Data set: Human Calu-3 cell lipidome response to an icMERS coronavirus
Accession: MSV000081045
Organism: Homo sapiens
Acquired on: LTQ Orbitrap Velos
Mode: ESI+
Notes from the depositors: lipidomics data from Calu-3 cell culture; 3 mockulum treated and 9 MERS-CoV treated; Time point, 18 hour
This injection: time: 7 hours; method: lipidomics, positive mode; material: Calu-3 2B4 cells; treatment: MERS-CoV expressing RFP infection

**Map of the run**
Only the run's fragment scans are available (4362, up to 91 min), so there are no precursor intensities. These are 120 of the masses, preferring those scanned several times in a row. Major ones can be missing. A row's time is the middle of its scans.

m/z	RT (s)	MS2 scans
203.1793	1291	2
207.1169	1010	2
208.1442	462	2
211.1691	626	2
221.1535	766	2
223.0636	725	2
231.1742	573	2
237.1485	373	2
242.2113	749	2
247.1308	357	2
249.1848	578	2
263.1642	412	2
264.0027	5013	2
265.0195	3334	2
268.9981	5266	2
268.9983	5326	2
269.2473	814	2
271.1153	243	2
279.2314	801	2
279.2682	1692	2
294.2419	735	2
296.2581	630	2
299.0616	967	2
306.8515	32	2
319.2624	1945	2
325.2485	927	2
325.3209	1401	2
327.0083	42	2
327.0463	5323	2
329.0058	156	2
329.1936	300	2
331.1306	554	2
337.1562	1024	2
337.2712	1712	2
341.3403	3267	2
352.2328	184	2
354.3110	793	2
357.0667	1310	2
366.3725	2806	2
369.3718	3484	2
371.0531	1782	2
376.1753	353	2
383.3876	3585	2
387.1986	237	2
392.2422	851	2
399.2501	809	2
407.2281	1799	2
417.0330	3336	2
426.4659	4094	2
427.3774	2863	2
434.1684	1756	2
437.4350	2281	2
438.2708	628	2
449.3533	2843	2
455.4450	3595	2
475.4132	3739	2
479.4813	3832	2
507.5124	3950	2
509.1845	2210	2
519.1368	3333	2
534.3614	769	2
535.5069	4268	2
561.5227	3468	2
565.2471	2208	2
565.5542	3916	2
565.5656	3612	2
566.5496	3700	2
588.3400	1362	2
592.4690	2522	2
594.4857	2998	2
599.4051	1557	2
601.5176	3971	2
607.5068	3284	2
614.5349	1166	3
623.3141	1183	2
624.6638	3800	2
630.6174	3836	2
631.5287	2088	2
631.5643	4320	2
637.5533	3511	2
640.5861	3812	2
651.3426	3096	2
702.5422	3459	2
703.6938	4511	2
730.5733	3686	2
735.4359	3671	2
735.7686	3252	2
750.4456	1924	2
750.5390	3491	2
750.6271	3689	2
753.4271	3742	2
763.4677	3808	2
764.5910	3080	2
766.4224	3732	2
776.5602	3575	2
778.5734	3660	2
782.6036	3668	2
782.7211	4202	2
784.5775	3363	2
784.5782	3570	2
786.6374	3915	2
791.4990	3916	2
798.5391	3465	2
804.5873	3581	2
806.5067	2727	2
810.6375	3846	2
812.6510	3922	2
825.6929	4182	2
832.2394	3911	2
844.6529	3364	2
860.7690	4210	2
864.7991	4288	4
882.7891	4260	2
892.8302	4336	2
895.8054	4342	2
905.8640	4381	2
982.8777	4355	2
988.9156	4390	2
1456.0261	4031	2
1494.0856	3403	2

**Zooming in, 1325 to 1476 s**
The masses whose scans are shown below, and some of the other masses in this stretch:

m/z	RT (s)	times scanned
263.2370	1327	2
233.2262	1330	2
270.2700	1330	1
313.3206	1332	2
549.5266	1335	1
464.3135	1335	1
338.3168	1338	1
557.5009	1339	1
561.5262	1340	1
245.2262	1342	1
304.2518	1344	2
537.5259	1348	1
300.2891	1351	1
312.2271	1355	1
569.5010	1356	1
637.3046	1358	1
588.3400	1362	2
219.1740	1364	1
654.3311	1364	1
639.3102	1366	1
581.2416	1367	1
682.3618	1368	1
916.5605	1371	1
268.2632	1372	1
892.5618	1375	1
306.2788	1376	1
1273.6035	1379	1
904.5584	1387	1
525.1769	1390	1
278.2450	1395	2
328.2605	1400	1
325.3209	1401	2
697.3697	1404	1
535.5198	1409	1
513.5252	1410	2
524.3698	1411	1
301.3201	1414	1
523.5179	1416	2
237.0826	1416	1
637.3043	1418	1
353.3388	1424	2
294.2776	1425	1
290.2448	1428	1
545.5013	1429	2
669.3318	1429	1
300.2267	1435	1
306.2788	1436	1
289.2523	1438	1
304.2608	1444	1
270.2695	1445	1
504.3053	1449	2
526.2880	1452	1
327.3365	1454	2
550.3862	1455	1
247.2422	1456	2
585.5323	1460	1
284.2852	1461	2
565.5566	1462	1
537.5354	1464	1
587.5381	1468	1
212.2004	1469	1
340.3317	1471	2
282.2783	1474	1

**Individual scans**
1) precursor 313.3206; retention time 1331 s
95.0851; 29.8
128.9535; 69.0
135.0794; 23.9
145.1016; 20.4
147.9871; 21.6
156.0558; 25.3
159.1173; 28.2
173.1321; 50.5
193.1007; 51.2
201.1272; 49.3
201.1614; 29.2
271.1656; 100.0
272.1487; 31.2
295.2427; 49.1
Tentative composition C19H41N2O+. This scan alone may not settle the call.

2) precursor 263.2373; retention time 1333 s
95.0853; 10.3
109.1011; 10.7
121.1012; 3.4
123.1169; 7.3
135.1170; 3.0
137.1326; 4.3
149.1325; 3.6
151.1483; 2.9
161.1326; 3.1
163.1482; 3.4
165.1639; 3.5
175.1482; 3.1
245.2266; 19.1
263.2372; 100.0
Probably FA 18:2, C18H32O2, as [M+H-H2O]+.
Peak formulas, by exact mass:
  95.0853 = C7H11+
  109.1011 = C8H13+
  121.1012 = C9H13+
  123.1169 = C9H15+
  135.1170 = C10H15+
  137.1326 = C10H17+
  149.1325 = C11H17+
  151.1483 = C11H19+
  161.1326 = C12H17+
  163.1482 = C12H19+
  165.1639 = C12H21+
  175.1482 = C13H19+
  245.2266 = C18H29+
  263.2372 = C18H31O+ (precursor)

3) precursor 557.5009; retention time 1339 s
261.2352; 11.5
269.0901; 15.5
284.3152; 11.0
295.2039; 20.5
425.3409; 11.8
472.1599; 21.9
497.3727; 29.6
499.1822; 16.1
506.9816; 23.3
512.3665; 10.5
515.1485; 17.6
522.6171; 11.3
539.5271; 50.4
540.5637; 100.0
Ion formula C34H66N2NaO2+; adduct and structure open. This ion alone may not settle the call. Some main peaks are unassigned, so the spectrum may be mixed.

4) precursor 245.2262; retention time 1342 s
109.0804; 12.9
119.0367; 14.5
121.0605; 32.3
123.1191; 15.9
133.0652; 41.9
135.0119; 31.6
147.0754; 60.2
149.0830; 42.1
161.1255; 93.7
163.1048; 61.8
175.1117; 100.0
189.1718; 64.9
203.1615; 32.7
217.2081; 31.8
Tentative composition C18H29+. This ion alone may not settle the call. Some main peaks are unassigned, so the spectrum may be mixed.

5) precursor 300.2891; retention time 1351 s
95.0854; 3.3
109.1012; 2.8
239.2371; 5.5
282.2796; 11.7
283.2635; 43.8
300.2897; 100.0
[M+H]+ of C18H37NO2; probably Palmitoylethanolamide, CCCCCCCCCCCCCCCC(=O)NCCO or a near isomer. Likely class: Organonitrogen compounds.
Peak formulas, by exact mass:
  95.0854 = C7H11+
  109.1012 = C8H13+
  239.2371 = C16H31O+
  282.2796 = C18H36NO+
  283.2635 = C18H35O2+
  300.2897 = C18H38NO2+ (precursor)

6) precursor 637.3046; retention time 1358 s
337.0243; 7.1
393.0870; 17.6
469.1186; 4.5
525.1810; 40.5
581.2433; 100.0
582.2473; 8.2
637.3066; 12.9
Tentative composition C33H51O8P2+.
Candidates for C33H50O8P2 [M+H]+, with the chance of each:
  CC(C)(C)c1ccc(OP2(=O)OCC3(CO2)COP(=O)(Oc2ccc(C(C)(C)C)cc2C(C)(C)C)OC3)c(C(C)(C)C)c1: 0.29
  other: 0.71
Peak formulas, by exact mass:
  337.0243 = C11H15O8P2+
  393.0870 = C15H23O8P2+
  469.1186 = C21H27O8P2+
  525.1810 = C25H35O8P2+
  581.2433 = C29H43O8P2+
  637.3066 = C33H51O8P2+ (precursor)

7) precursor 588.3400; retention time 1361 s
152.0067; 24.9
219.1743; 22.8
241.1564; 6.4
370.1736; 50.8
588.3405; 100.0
Likely CC(C)(C)c1cc(Cn2c(=O)[nH]c(=O)n(Cc3cc(C(C)(C)C)c(O)c(C(C)(C)C)c3)c2=O)cc(C(C)(C)C)c1O (C33H47N3O5, [M+Na]+). Likely class: Benzene and substituted derivatives.
Candidates for C33H47N3O5 [M+Na]+, with the chance of each:
  CC(C)(C)c1cc(Cn2c(=O)[nH]c(=O)n(Cc3cc(C(C)(C)C)c(O)c(C(C)(C)C)c3)c2=O)cc(C(C)(C)C)c1O: 0.75
  other: 0.25
Peak formulas, by exact mass:
  152.0067 = C3H3N3NaO3+
  219.1743 = C15H23O+ (piece *Cc1cc(C(C)(C)C)c(O)c(C(C)(C)C)c1)
  241.1564 = C15H22NaO+
  370.1736 = C18H25N3NaO4+
  588.3405 = C33H47N3NaO5+ (precursor)

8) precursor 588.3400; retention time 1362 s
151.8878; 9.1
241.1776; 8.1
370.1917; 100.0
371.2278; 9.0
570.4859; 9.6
Likely CC(C)(C)c1cc(Cn2c(=O)[nH]c(=O)n(Cc3cc(C(C)(C)C)c(O)c(C(C)(C)C)c3)c2=O)cc(C(C)(C)C)c1O (C33H47N3O5, [M+Na]+). Likely class: Benzene and substituted derivatives. This scan alone may not settle the call.
Candidates for C33H47N3O5 [M+Na]+, with the chance of each:
  CC(C)(C)c1cc(Cn2c(=O)[nH]c(=O)n(Cc3cc(C(C)(C)C)c(O)c(C(C)(C)C)c3)c2=O)cc(C(C)(C)C)c1O: 0.71
  other: 0.29
Peak formulas, by exact mass:
  241.1776 = C12H26NaO3+
  370.1917 = C24H27NaO2+•

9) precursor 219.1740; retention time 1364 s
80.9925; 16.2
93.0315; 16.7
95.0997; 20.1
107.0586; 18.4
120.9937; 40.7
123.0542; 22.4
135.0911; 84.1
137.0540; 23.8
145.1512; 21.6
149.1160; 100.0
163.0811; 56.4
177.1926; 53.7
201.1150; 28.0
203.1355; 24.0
Tentative composition C15H23O+. This scan alone may not settle the call. Some main peaks are unassigned, so the spectrum may be mixed.

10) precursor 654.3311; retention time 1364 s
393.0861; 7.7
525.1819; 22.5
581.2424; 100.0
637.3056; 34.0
Tentative composition C33H54NO8P2+.
Candidates for C33H50O8P2 [M+NH4]+, with the chance of each:
  CC(C)(C)c1ccc(OP2(=O)OCC3(CO2)COP(=O)(Oc2ccc(C(C)(C)C)cc2C(C)(C)C)OC3)c(C(C)(C)C)c1: 0.33
  other: 0.67
Peak formulas, by exact mass:
  393.0861 = C15H23O8P2+
  525.1819 = C25H35O8P2+
  581.2424 = C29H43O8P2+
  637.3056 = C33H51O8P2+

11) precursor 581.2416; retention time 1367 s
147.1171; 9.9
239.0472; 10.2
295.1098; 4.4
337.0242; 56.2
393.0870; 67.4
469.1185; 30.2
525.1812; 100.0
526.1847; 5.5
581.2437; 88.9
Losses from the precursor: C4H8 to 525.1812. By mass alone: 147.1171 C11H15+.

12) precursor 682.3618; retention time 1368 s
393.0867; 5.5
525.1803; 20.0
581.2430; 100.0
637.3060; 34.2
Losses from the precursor: C2H7N to 637.3060. Ranked ion formulas (unconfirmed): C35H56NO10S+ 0.34; C31H56NO15+ 0.28.

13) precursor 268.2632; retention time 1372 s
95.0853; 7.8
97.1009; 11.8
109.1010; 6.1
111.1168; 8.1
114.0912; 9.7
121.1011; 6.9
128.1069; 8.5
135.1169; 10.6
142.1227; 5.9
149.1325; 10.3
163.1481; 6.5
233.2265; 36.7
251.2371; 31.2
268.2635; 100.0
Tentatively the lipid FA 17:1 amide (C17H33NO, [M+H]+).
Peak formulas, by exact mass:
  95.0853 = C7H11+
  97.1009 = C7H13+
  109.1010 = C8H13+
  111.1168 = C8H15+
  114.0912 = C6H12NO+
  121.1011 = C9H13+
  128.1069 = C7H14NO+
  135.1169 = C10H15+
  142.1227 = C8H16NO+
  233.2265 = C17H29+
  251.2371 = C17H31O+
  268.2635 = C17H34NO+ (precursor)

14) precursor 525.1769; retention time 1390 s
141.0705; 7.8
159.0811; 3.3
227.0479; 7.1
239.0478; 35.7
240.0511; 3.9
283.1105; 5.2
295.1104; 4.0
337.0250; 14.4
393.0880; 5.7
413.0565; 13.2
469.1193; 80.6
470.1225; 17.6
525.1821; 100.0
Tentative composition C29H25F4N2O3+. This scan alone may not settle the call.

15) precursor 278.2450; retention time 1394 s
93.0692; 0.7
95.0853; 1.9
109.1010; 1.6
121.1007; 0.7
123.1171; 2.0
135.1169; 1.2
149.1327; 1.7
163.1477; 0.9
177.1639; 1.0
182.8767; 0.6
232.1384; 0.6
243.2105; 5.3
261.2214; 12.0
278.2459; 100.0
Tentative composition C16H33NNaO+. This ion alone may not settle the call.

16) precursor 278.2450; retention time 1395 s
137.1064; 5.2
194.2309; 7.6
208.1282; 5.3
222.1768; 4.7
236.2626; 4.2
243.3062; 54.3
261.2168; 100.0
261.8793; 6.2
Tentative composition C16H33NNaO+. This ion alone may not settle the call.

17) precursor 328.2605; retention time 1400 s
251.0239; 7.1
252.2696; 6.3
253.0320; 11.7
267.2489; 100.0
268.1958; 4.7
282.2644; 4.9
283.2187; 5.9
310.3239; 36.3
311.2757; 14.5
Ion formula C20H35NNaO+; adduct and structure open. This ion alone may not settle the call.

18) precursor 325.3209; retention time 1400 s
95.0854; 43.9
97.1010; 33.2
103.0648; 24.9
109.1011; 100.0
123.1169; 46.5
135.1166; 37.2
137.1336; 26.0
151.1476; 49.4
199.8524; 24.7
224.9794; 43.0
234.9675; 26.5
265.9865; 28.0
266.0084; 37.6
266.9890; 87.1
Tentative composition C20H41N2O+. This scan alone may not settle the call.

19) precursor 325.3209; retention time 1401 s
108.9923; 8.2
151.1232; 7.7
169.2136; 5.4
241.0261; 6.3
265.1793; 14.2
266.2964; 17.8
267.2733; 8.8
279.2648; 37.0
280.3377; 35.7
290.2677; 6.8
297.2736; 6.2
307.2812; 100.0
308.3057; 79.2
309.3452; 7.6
Tentative composition C20H41N2O+. This scan alone may not settle the call. Some main peaks are unassigned, so the spectrum may be mixed.

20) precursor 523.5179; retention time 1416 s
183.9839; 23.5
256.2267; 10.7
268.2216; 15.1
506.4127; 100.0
Ion formula C33H67N2O2+; adduct and structure open. This scan alone may not settle the call. Some main peaks are unassigned, so the spectrum may be mixed.

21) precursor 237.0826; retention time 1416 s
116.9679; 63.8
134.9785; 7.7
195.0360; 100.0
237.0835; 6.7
Reads as inorganic or metal-containing ion.

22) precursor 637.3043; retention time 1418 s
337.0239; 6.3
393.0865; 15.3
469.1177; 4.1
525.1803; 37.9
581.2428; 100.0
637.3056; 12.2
Losses from the precursor: C4H8 to 581.2428. Ranked ion formulas (unconfirmed): C27H50NaO15+ 0.40.

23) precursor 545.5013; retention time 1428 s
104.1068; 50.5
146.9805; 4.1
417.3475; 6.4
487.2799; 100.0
Tentative composition C33H66N2NaO2+. This ion alone may not settle the call. Some main peaks are unassigned, so the spectrum may be mixed.

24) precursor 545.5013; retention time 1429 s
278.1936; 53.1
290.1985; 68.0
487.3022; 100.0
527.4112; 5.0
Tentative composition C33H66N2NaO2+. This ion alone may not settle the call. Some main peaks are unassigned, so the spectrum may be mixed.

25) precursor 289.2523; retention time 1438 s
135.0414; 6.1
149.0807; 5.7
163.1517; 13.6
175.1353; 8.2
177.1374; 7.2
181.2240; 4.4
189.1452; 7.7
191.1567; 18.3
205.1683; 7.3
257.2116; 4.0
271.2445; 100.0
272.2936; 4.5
Ion formula C20H33O+; adduct and structure open. This scan alone may not settle the call.

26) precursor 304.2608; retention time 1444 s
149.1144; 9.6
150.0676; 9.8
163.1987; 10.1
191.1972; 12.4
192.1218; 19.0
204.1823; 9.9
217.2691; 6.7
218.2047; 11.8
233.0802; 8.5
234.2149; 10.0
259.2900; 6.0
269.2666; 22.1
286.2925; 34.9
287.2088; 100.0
Tentative composition C18H35NNaO+. This ion alone may not settle the call.

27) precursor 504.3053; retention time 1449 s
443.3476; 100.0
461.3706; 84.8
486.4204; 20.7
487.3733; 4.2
Ion formula C23H48NNaO7P+; adduct and structure open. This scan alone may not settle the call. Some main peaks are unassigned, so the spectrum may be mixed.

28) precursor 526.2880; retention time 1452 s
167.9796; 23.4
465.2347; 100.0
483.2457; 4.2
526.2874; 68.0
Ranked ion formulas (unconfirmed): C27H41N3NaO6+ 0.09.

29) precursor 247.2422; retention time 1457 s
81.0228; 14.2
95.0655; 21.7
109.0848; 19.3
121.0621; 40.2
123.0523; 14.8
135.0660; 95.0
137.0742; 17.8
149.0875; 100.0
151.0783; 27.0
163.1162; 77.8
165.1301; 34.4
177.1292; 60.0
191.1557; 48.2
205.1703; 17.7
Ion formula C18H31+; adduct and structure open. This scan alone may not settle the call. Some main peaks are unassigned, so the spectrum may be mixed.

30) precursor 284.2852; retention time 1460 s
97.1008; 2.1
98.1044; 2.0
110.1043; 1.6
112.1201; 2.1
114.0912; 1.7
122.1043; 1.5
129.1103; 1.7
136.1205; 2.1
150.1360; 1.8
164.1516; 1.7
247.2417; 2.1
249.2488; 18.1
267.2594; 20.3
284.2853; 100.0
Losses from the precursor: NH3 to 267.2594, H2O + NH3 to 249.2488.

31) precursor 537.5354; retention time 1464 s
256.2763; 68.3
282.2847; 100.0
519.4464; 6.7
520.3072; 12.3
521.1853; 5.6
Tentative composition C34H69N2O2+. This scan alone may not settle the call. Some main peaks are unassigned, so the spectrum may be mixed.

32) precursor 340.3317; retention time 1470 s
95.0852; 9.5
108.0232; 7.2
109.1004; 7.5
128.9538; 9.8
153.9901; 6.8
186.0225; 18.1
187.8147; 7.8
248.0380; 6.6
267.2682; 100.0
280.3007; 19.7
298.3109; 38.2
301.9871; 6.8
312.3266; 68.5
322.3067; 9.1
Ranked ion formulas (unconfirmed): C20H42N3O+ 0.55. If right, neutral C20H41N3O, [M+H]+. Assuming C20H42N3O+: assigned ions: 298.3109 C19H40NO+, 280.3007 C19H38N+, 267.2682 C18H35O+, 109.1004 C8H13+, 95.0852 C7H11+.

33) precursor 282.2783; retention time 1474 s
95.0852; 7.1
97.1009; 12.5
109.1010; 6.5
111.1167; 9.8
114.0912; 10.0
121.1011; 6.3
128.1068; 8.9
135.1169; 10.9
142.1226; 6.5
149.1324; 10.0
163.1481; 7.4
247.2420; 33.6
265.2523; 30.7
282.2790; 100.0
Tentatively the lipid FA 18:1 amide (C18H35NO, [M+H]+).
Peak formulas, by exact mass:
  95.0852 = C7H11+
  97.1009 = C7H13+
  109.1010 = C8H13+
  111.1167 = C8H15+
  114.0912 = C6H12NO+
  121.1011 = C9H13+
  128.1068 = C7H14NO+
  135.1169 = C10H15+
  142.1226 = C8H16NO+
  149.1324 = C11H17+
  247.2420 = C18H31+
  265.2523 = C18H33O+
  282.2790 = C18H36NO+ (precursor)

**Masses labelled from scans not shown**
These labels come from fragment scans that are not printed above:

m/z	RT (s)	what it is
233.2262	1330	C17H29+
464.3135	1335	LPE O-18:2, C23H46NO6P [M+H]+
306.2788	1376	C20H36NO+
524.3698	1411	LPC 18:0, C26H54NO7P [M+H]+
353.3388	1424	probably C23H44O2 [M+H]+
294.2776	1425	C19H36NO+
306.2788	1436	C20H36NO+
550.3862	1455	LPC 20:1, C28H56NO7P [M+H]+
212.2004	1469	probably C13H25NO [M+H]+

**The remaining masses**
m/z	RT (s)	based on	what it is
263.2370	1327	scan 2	likely FA 18:2, C18H32O2 [M+H-H2O]+
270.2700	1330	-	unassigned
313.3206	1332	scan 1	tentatively C19H41N2O+
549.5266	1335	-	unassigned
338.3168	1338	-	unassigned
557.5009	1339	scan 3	probably C34H66N2NaO2+ (the spectrum may be mixed)
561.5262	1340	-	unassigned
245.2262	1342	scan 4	tentatively C18H29+ (the spectrum may be mixed)
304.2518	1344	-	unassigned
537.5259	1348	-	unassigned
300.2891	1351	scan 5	likely Palmitoylethanolamide or an isomer, C18H37NO2 [M+H]+
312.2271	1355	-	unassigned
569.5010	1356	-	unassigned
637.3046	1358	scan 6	tentatively C33H51O8P2+
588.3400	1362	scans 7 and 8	likely CC(C)(C)c1cc(Cn2c(=O)[nH]c(=O)n(Cc3cc(C(C)(C)C)c(O)c(C(C)(C)C)c3)c2=O)cc(C(C)(C)C)c1O, C33H47N3O5 [M+Na]+, usually a lab contaminant
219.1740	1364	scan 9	tentatively C15H23O+ (the spectrum may be mixed)
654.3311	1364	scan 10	tentatively C33H54NO8P2+
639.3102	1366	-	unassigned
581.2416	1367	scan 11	unassigned
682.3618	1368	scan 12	unassigned
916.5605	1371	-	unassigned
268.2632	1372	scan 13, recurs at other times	tentatively FA 17:1 amide, C17H33NO [M+H]+, usually a lab contaminant (perhaps background, or a peak's tail)
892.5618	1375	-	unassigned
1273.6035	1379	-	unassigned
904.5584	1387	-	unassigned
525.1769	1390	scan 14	tentatively C29H25F4N2O3+
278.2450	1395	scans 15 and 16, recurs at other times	tentatively C16H33NNaO+ (perhaps background, or a peak's tail)
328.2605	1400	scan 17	probably C20H35NNaO+
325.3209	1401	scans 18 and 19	tentatively C20H41N2O+
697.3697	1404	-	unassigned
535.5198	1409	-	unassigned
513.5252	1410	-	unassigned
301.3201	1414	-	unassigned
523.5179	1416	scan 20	probably C33H67N2O2+ (the spectrum may be mixed)
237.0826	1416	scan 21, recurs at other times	probably an inorganic or metal-containing ion (perhaps background, or a peak's tail)
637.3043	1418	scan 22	unassigned
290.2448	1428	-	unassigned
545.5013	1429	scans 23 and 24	tentatively C33H66N2NaO2+ (the spectrum may be mixed)
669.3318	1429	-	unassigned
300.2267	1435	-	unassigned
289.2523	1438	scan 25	probably C20H33O+
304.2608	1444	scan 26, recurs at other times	tentatively C18H35NNaO+ (perhaps background, or a peak's tail)
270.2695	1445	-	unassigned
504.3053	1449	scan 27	probably C23H48NNaO7P+ (the spectrum may be mixed)
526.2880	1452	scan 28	unassigned
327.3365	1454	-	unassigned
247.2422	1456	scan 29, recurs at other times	probably C18H31+ (the spectrum may be mixed) (perhaps background, or a peak's tail)
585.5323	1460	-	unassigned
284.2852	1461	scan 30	unassigned
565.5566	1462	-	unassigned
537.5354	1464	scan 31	tentatively C34H69N2O2+ (the spectrum may be mixed)
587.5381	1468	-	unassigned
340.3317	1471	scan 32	unassigned
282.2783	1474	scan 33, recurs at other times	tentatively FA 18:1 amide, C18H35NO [M+H]+, usually a lab contaminant (perhaps background, or a peak's tail)